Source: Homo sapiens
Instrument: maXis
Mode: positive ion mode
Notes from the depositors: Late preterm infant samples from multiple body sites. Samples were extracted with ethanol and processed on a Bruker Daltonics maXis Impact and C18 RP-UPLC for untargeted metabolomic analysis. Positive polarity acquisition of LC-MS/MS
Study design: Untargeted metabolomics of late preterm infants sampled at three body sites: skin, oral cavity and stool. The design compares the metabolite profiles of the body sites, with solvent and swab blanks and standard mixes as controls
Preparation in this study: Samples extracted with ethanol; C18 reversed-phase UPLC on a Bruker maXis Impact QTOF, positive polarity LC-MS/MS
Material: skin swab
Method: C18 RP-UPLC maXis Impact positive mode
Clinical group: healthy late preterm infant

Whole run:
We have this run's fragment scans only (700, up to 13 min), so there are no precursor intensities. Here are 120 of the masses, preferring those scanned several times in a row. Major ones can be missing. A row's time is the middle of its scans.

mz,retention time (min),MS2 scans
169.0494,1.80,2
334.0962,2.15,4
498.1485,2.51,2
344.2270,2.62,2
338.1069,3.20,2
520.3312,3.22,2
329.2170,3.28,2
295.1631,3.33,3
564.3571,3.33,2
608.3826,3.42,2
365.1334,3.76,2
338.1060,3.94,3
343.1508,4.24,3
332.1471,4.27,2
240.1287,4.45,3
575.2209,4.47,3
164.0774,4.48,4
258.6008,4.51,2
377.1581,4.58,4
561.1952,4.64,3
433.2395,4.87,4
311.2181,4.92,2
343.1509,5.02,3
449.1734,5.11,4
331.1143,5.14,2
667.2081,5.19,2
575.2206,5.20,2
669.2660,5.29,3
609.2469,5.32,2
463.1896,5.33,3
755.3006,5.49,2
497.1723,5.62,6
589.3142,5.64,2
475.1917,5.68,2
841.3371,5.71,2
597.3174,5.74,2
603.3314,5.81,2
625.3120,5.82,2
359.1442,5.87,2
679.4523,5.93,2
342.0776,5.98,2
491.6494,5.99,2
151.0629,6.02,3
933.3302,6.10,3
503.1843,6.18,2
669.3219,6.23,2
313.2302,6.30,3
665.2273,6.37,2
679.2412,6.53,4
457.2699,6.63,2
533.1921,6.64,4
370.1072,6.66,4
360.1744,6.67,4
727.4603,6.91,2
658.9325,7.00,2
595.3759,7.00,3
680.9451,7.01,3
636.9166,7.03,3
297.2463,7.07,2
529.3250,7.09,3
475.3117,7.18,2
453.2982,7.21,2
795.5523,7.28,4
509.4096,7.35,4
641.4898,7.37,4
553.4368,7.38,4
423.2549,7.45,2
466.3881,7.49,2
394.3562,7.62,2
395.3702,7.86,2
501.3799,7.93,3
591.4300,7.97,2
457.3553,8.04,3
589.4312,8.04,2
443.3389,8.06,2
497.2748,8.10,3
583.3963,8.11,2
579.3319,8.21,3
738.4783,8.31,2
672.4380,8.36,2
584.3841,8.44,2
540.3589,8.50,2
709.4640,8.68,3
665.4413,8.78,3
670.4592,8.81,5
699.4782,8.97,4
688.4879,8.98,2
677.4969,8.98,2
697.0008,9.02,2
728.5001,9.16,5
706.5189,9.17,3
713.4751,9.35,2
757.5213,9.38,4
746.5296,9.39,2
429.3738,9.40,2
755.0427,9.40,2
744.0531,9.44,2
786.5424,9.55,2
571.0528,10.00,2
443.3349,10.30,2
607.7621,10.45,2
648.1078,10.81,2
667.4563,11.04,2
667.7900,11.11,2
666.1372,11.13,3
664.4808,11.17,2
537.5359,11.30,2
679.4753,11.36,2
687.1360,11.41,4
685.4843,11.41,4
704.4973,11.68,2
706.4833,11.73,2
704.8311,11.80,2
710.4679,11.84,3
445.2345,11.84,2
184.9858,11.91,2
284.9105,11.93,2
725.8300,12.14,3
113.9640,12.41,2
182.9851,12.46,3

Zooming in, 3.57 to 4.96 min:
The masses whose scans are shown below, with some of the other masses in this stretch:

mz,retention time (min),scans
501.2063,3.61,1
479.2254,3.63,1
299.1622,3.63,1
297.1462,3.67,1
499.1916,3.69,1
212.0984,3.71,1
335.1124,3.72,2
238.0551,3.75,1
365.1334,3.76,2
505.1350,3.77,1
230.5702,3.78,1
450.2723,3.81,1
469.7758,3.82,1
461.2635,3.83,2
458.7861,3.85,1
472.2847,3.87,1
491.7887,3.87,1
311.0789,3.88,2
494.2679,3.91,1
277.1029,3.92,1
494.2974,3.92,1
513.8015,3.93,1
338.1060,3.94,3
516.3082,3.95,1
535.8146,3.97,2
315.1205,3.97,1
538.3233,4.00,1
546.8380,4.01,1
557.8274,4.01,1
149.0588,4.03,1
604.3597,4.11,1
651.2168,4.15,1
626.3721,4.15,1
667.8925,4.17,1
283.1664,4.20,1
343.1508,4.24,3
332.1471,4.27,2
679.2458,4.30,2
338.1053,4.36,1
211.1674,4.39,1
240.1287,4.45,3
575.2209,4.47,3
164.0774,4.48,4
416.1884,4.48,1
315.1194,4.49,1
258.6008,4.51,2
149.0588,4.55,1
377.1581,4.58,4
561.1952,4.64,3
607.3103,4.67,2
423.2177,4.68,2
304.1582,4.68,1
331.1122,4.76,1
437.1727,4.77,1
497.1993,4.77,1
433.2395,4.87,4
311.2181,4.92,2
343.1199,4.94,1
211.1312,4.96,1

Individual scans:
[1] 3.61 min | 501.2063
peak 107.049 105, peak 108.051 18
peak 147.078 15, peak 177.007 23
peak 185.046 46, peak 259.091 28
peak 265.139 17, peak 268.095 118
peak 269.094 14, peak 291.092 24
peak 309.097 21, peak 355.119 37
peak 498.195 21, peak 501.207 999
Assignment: C25H34NaO9+; most likely C25H34O9 as [M+Na]+. No structure assigned.
Chance of each structure for C25H34O9 [M+Na]+:
OCC1OC(OC(CCc2ccc(O)cc2)CC(O)CCc2ccc(O)cc2)C(O)C(O)C1O (0.51)
other (0.49)
Fragment ions:
501.207 C25H34NaO9+ (precursor)
355.119 C18H20NaO6+
265.139 C13H22NaO4+
185.046 C8H9O5+
147.078 C8H12NaO+
107.049 C7H7O+

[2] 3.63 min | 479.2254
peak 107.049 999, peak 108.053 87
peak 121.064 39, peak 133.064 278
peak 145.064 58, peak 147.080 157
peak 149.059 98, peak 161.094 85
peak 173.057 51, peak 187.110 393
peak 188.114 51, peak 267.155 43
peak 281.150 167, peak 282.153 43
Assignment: Elutes with scan 1, and the two masses fit one molecule, C25H34O9, as [M+Na]+ there and [M+H]+ here. [M+H]+ of C25H34O9; a weak lead is OCC1OC(OC(CCc2ccc(O)cc2)CC(O)CCc2ccc(O)cc2)C(O)C(O)C1O or something close to it.
Chance of each structure for C25H34O9 [M+H]+:
OCC1OC(OC(CCc2ccc(O)cc2)CC(O)CCc2ccc(O)cc2)C(O)C(O)C1O (0.24)
other (0.76)
Fragment ions:
187.110 C13H15O+
149.059 C9H9O2+
147.080 C10H11O+
145.064 C10H9O+
133.064 C9H9O+
107.049 C7H7O+

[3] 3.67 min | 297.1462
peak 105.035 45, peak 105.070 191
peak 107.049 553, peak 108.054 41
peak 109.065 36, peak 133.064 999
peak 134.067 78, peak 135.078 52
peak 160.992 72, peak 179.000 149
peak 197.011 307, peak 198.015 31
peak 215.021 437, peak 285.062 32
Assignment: C19H21O3+; most likely C19H20O3 as [M+H]+. No structure assigned. This scan alone may not settle the call.
Chance of each structure for C19H20O3 [M+H]+:
acerogenin C, O=C1CCCCc2ccc(O)c(c2)Oc2ccc(cc2)CC1 (0.07)
Acerogenin L, O=C1CCCCc2ccc(cc2)Oc2cc(ccc2O)CC1 (0.06)
other (0.87)
Fragment ions:
133.064 C9H9O+
107.049 C7H7O+
105.070 C8H9+
105.035 C7H5O+

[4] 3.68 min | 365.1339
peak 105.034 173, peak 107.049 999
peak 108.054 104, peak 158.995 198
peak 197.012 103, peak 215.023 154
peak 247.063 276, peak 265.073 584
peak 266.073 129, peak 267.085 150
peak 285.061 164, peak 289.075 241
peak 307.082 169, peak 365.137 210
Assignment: Ion formula probably C20H22NaO5+. This scan alone may not settle the call.

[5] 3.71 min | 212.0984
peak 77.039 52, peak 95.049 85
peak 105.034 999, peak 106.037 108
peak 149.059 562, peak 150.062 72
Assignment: [M+H]+ of C11H14O4; best candidate, uncertain: 2-(2-Hydroxyethoxy)ethyl benzoate, O=C(OCCOCCO)c1ccccc1. Class: Benzene and substituted derivatives. What was isolated is the M+1 isotope of that ion.

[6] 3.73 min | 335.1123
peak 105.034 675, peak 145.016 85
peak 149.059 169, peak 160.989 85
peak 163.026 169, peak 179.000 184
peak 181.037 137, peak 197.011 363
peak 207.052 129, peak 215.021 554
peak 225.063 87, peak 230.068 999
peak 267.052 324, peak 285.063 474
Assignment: Likely metal adduct ion.

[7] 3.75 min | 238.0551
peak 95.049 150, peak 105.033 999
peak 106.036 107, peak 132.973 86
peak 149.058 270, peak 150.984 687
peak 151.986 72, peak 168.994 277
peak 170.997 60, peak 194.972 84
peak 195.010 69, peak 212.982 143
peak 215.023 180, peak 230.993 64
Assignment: Likely iron adduct ion: FeC7H20NO2S+.

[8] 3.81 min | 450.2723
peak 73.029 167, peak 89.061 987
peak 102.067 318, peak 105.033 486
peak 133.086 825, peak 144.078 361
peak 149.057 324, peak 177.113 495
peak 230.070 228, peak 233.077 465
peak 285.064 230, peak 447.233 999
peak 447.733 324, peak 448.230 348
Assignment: By mass alone: 89.061 C4H9O2+, 73.029 C3H5O2+. Possible markers: 89.061 (polyethylene glycol unit). No formula scored well. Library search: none.

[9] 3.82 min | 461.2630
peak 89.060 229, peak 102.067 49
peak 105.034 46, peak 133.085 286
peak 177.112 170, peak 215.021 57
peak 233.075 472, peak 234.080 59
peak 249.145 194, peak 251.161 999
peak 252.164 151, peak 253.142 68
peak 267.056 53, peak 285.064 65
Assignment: By mass alone: 89.060 C4H9O2+. Possible markers: 89.060 (polyethylene glycol unit). Candidate ion formulas, none certain: C25H37N2O6+ 0.09. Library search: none.

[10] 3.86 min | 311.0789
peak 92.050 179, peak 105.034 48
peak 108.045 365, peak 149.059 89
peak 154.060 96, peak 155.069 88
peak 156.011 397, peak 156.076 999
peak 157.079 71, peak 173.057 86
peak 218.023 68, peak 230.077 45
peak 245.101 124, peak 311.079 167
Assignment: Likely Sulfadimethoxine, COc1cc(NS(=O)(=O)c2ccc(N)cc2)nc(OC)n1 (C12H14N4O4S, [M+H]+). Class: Benzene and substituted derivatives. This scan alone may not settle the call.
Chance of each structure for C12H14N4O4S [M+H]+:
Sulfadimethoxine, COc1cc(NS(=O)(=O)c2ccc(N)cc2)nc(OC)n1 (0.73)
sulphamoprine, COc1cc(OC)nc(NS(=O)(=O)c2ccc(N)cc2)n1 (0.08)
Sulfadoxine, COc1ncnc(NS(=O)(=O)c2ccc(N)cc2)c1OC (0.05)
other (0.14)
Fragment ions:
311.079 C12H15N4O4S+ (precursor)
245.101 C12H13N4O2+
218.023 C6H8N3O4S+ (*S(=O)(=O)Nc1cc(OC)nc(OC)n1)
173.057 C6H9N2O4+
156.076 C6H10N3O2+ (*Nc1cc(OC)nc(OC)n1)
156.011 C6H6NO2S+ (*S(=O)(=O)c1ccc(N)cc1)
154.060 C6H8N3O2+ (*Nc1cc(OC)nc(OC)n1)
108.045 C6H6NO+
105.034 C7H5O+
92.050 C6H6N+ (*c1ccc(N)cc1)

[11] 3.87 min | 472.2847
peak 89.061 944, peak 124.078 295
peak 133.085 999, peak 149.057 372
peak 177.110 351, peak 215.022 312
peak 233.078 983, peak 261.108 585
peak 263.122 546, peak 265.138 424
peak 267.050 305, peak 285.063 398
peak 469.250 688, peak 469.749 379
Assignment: By mass alone: 124.078 C7H10NO+, 89.061 C4H9O2+. Possible markers: 89.061 (polyethylene glycol unit). No formula scored well. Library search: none.

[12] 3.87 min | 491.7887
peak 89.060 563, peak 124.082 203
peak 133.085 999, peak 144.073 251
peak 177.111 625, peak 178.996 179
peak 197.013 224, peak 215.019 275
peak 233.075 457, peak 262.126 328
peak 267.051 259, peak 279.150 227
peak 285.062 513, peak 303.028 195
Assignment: By mass alone: 89.060 C4H9O2+. Possible markers: 89.060 (polyethylene glycol unit). No formula scored well. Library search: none.

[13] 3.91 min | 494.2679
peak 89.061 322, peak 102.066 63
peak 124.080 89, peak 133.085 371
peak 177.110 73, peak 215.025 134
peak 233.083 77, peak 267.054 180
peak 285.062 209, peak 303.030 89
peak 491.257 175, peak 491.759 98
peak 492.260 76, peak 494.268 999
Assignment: By mass alone: 89.061 C4H9O2+. Possible markers: 89.061 (polyethylene glycol unit). No formula scored well. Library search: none.

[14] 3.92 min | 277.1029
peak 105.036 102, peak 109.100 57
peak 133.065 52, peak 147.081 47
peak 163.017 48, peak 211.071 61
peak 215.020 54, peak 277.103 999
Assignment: Ion formula probably C13H18NaO5+. This scan alone may not settle the call.

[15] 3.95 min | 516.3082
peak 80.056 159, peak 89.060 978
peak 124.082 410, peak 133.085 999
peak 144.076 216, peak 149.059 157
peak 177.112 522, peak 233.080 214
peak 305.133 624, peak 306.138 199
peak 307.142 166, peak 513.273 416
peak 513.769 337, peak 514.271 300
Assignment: By mass alone: 89.060 C4H9O2+. Possible markers: 89.060 (polyethylene glycol unit). No formula scored well. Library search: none.

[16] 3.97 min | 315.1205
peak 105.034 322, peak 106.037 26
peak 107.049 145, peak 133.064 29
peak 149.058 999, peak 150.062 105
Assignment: Likely Diethylene glycol dibenzoate, O=C(OCCOCCOC(=O)c1ccccc1)c1ccccc1 (C18H18O5, [M+H]+). This scan alone may not settle the call.
Chance of each structure for C18H18O5 [M+H]+:
Diethylene glycol dibenzoate, O=C(OCCOCCOC(=O)c1ccccc1)c1ccccc1 (0.79)
other (0.21)
Fragment ions:
149.058 C9H9O2+ (*CCOC(=O)c1ccccc1)
107.049 C7H7O+ (*C(=O)c1ccccc1)
105.034 C7H5O+ benzoyl

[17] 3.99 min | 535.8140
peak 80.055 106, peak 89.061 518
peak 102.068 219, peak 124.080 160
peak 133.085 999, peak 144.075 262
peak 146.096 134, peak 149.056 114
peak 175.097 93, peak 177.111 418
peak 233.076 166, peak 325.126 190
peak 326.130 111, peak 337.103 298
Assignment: By mass alone: 144.075 C5H10N3O2+, 89.061 C4H9O2+. Possible markers: 89.061 (polyethylene glycol unit). No formula scored well. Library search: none.

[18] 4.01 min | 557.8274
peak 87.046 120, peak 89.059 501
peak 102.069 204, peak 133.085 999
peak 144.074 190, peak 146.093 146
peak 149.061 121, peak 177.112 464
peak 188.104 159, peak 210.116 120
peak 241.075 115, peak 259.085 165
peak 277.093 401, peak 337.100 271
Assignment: By mass alone: 89.059 C4H9O2+, 87.046 C4H7O2+. Possible markers: 89.059 (polyethylene glycol unit). No formula scored well. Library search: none.

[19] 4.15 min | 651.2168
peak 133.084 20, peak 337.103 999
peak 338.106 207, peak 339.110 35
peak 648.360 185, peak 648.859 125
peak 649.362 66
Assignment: Ion formula probably C36H36NaO10+.

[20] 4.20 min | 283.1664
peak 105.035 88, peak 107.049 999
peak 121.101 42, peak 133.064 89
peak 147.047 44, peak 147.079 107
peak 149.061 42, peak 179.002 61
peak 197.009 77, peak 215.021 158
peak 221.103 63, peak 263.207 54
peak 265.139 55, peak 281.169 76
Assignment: Ion formula probably C19H23O2+. This scan alone may not settle the call.
Fragment ions:
149.061 C9H9O2+
147.079 C10H11O+
133.064 C9H9O+
121.101 C9H13+
107.049 C7H7O+
105.035 C7H5O+

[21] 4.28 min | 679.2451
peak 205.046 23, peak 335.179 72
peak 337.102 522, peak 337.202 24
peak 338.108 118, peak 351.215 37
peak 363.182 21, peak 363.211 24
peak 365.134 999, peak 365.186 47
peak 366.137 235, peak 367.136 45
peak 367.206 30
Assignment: Ion formula probably C34H40NaO13+. This ion alone may not settle the call.

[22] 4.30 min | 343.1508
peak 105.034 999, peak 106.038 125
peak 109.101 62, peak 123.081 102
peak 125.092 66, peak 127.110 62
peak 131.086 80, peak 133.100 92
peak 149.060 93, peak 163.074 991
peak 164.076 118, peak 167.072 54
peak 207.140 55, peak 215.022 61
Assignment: [M+H]+ of C20H22O5; a weak lead is Di(propylene glycol) dibenzoate, CC(COCC(C)OC(=O)c1ccccc1)OC(=O)c1ccccc1 or something close to it. This scan alone may not settle the call.
Chance of each structure for C20H22O5 [M+H]+:
Di(propylene glycol) dibenzoate, CC(COCC(C)OC(=O)c1ccccc1)OC(=O)c1ccccc1 (0.29)
3-(3-benzoyloxypropoxy)propyl benzoate, O=C(OCCCOCCCOC(=O)c1ccccc1)c1ccccc1 (0.14)
2-(2-benzoyloxypropoxy)propyl benzoate, CC(COC(=O)c1ccccc1)OCC(C)OC(=O)c1ccccc1 (0.11)
2-(1-benzoyloxypropan-2-yloxy)propyl benzoate, CC(COC(=O)c1ccccc1)OC(C)COC(=O)c1ccccc1 (0.05)
other (0.41)
Fragment ions:
207.140 C13H19O2+
167.072 C9H11O3+
163.074 C10H11O2+
149.060 C9H9O2+
133.100 C10H13+
131.086 C10H11+
123.081 C8H11O+
109.101 C8H13+
105.034 C7H5O+

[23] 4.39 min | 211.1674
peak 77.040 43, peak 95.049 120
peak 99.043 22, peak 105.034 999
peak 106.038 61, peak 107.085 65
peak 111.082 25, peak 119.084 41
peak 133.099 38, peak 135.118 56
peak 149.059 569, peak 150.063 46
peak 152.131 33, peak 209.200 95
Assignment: Ion formula probably C13H23O2+. This scan alone may not settle the call.

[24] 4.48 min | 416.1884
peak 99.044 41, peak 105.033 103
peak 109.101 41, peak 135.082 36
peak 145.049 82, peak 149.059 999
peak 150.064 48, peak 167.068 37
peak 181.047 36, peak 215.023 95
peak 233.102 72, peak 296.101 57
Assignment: Ion formula probably C19H30NO9+. This scan alone may not settle the call.
Chance of each structure for C19H26O9 [M+NH4]+:
O=C(O)CCC(=O)OCCOCCOCCOCCOC(=O)c1ccccc1 (in silico) (0.12)
other (0.88)
Fragment ions:
296.101 C10H18NO9+
233.102 C10H17O6+
149.059 C9H9O2+
145.049 C6H9O4+
109.101 C8H13+
105.033 C7H5O+
99.044 C5H7O2+

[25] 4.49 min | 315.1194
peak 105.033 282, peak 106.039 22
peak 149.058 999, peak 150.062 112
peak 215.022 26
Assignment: Likely Diethylene glycol dibenzoate, O=C(OCCOCCOC(=O)c1ccccc1)c1ccccc1 (C18H18O5, [M+H]+). This scan alone may not settle the call.
Chance of each structure for C18H18O5 [M+H]+:
Diethylene glycol dibenzoate, O=C(OCCOCCOC(=O)c1ccccc1)c1ccccc1 (0.70)
other (0.30)
Fragment ions:
149.058 C9H9O2+ (*CCOC(=O)c1ccccc1)
105.033 C7H5O+ benzoyl

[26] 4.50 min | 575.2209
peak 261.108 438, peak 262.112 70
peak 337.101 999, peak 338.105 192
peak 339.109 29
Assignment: Ion formula probably C31H36NaO9+.
Fragment ions:
337.101 C18H18NaO5+
261.108 C13H18NaO4+

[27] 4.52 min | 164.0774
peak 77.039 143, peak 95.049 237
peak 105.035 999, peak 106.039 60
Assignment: Composition C10H11O2+; not identified further. What was isolated is the M+1 isotope of that ion.

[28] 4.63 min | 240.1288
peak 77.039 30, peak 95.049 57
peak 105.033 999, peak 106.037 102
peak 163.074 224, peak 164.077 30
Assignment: Ion formula probably C13H19O4+. What was isolated is the M+1 isotope of that ion.

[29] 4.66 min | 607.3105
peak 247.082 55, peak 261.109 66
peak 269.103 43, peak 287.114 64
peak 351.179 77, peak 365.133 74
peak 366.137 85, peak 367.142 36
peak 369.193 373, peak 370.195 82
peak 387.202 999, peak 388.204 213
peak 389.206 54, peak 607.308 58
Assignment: Ion formula probably C33H43N4O7+. This scan alone may not settle the call.
Fragment ions:
387.202 C20H27N4O4+
366.137 C21H20NO5+
365.133 C17H21N2O7+
261.109 C10H17N2O6+

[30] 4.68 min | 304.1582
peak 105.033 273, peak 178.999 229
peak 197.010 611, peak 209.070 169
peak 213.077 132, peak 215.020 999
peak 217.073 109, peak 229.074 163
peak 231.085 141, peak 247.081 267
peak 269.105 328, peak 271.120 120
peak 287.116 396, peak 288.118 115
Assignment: Likely calcium adduct ion: CaC16H26NO2+.

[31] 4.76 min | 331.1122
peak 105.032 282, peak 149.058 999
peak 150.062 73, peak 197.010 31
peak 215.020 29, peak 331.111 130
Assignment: C16H20NaO6+; most likely C16H20O6 as [M+Na]+. No structure assigned.
Chance of each structure for C16H20O6 [M+Na]+:
2-[2-(2-prop-2-enoyloxyethoxy)ethoxy]ethyl benzoate, C=CC(=O)OCCOCCOCCOC(=O)c1ccccc1 (0.09)
CCOC(=O)CC1(C2(c3ccccc3)OCCO2)OCCO1 (0.08)
other (0.83)

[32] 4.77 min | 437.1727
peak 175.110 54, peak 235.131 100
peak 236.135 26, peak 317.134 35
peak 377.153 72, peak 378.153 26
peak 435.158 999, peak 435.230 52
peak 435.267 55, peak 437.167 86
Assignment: C20H30NaO9+; most likely C20H30O9 as [M+Na]+. No structure assigned.

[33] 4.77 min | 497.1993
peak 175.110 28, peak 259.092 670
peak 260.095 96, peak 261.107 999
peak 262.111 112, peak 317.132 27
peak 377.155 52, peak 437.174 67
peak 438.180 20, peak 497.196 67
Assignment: Composition C22H34NaO11+; not identified further. This scan alone may not settle the call. Much of the strong signal is not assigned to this ion.

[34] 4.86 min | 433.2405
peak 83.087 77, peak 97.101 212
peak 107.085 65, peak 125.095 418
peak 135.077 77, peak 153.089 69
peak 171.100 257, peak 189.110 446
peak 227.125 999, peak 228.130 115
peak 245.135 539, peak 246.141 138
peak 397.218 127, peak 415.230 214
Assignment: Ion formula probably C21H37O9+. This scan alone may not settle the call. Much of the strong signal is not assigned to this ion.

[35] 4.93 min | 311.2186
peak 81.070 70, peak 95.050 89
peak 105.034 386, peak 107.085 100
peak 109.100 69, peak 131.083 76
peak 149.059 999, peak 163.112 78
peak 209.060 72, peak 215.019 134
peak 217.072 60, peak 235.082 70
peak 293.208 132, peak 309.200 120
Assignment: Ion formula probably C18H31O4+. This scan alone may not settle the call.
Fragment ions:
163.112 C11H15O+
149.059 C9H9O2+
109.100 C8H13+
107.085 C8H11+
105.034 C7H5O+
95.050 C6H7O+
81.070 C6H9+

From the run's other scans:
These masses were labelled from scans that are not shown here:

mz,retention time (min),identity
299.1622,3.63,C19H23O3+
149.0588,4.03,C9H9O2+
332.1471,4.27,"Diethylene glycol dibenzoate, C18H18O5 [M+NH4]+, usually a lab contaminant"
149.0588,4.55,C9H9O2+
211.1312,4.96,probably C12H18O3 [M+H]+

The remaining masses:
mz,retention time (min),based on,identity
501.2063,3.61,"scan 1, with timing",probably [M+Na]+ of the molecule that gives 479.2254 (C25H34O9)
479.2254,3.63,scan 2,"tentatively OCC1OC(OC(CCc2ccc(O)cc2)CC(O)CCc2ccc(O)cc2)C(O)C(O)C1O or an isomer, C25H34O9 [M+H]+"
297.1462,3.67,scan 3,probably C19H20O3 [M+H]+
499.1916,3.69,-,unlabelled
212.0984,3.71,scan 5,perhaps an isotope peak of C11H15O4+
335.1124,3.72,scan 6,probably a metal adduct ion
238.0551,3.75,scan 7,probably an iron adduct ion
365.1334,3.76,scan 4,tentatively C20H22NaO5+
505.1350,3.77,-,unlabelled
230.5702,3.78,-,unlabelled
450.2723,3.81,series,"probably a PEG-type polymer or detergent, one of a series 44.026 Da apart in neutral mass"
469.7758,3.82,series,"probably a PEG-type polymer or detergent, one of a series 44.026 Da apart in neutral mass"
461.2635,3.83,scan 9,unlabelled
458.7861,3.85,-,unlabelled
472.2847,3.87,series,"probably a PEG-type polymer or detergent, one of a series 44.026 Da apart in neutral mass"
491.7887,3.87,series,"probably a PEG-type polymer or detergent, one of a series 44.026 Da apart in neutral mass"
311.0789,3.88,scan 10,"likely Sulfadimethoxine, C12H14N4O4S [M+H]+, often an added standard"
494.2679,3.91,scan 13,unlabelled
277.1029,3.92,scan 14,tentatively C13H18NaO5+
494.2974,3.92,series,"probably a PEG-type polymer or detergent, one of a series 44.026 Da apart in neutral mass"
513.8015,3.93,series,"probably a PEG-type polymer or detergent, one of a series 44.026 Da apart in neutral mass"
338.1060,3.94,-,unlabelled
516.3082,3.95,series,"probably a PEG-type polymer or detergent, one of a series 44.026 Da apart in neutral mass"
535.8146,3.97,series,"probably a PEG-type polymer or detergent, one of a series 44.026 Da apart in neutral mass"
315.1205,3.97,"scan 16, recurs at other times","likely Diethylene glycol dibenzoate, C18H18O5 [M+H]+, usually a lab contaminant (perhaps background, or a peak's tail)"
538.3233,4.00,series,"probably a PEG-type polymer or detergent, one of a series 44.026 Da apart in neutral mass"
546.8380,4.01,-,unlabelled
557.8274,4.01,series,"probably a PEG-type polymer or detergent, one of a series 44.026 Da apart in neutral mass"
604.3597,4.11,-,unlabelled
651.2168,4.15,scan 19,tentatively C36H36NaO10+
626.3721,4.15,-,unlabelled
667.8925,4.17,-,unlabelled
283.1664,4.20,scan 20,tentatively C19H23O2+
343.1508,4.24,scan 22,"tentatively Di(propylene glycol) dibenzoate or an isomer, C20H22O5 [M+H]+, usually a lab contaminant"
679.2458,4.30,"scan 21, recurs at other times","tentatively C34H40NaO13+ (perhaps background, or a peak's tail)"
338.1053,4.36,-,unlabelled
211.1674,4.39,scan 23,tentatively C13H23O2+
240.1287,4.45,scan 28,perhaps an isotope peak of C13H19O4+
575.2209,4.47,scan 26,tentatively C31H36NaO9+
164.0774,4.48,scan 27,perhaps an isotope peak of C10H11O2+
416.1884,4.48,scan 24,tentatively C19H30NO9+
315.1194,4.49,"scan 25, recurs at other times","likely Diethylene glycol dibenzoate, C18H18O5 [M+H]+, usually a lab contaminant (perhaps background, or a peak's tail)"
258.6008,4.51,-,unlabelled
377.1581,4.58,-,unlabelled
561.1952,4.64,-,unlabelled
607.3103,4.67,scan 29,tentatively C33H43N4O7+
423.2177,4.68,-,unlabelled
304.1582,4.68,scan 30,probably a calcium adduct ion
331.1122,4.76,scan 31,probably C16H20O6 [M+Na]+
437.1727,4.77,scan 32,probably C20H30O9 [M+Na]+
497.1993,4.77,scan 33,probably C22H34NaO11+ (the spectrum may be mixed)
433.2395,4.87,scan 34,tentatively C21H37O9+ (the spectrum may be mixed)
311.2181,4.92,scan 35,tentatively C18H31O4+
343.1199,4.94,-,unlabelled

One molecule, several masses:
- At 3.63 min, 2 masses probably come from one molecule, tentatively OCC1OC(OC(CCc2ccc(O)cc2)CC(O)CCc2ccc(O)cc2)C(O)C(O)C1O or an isomer (C25H34O9): 479.2254 [M+H]+ and 501.2063 [M+Na]+.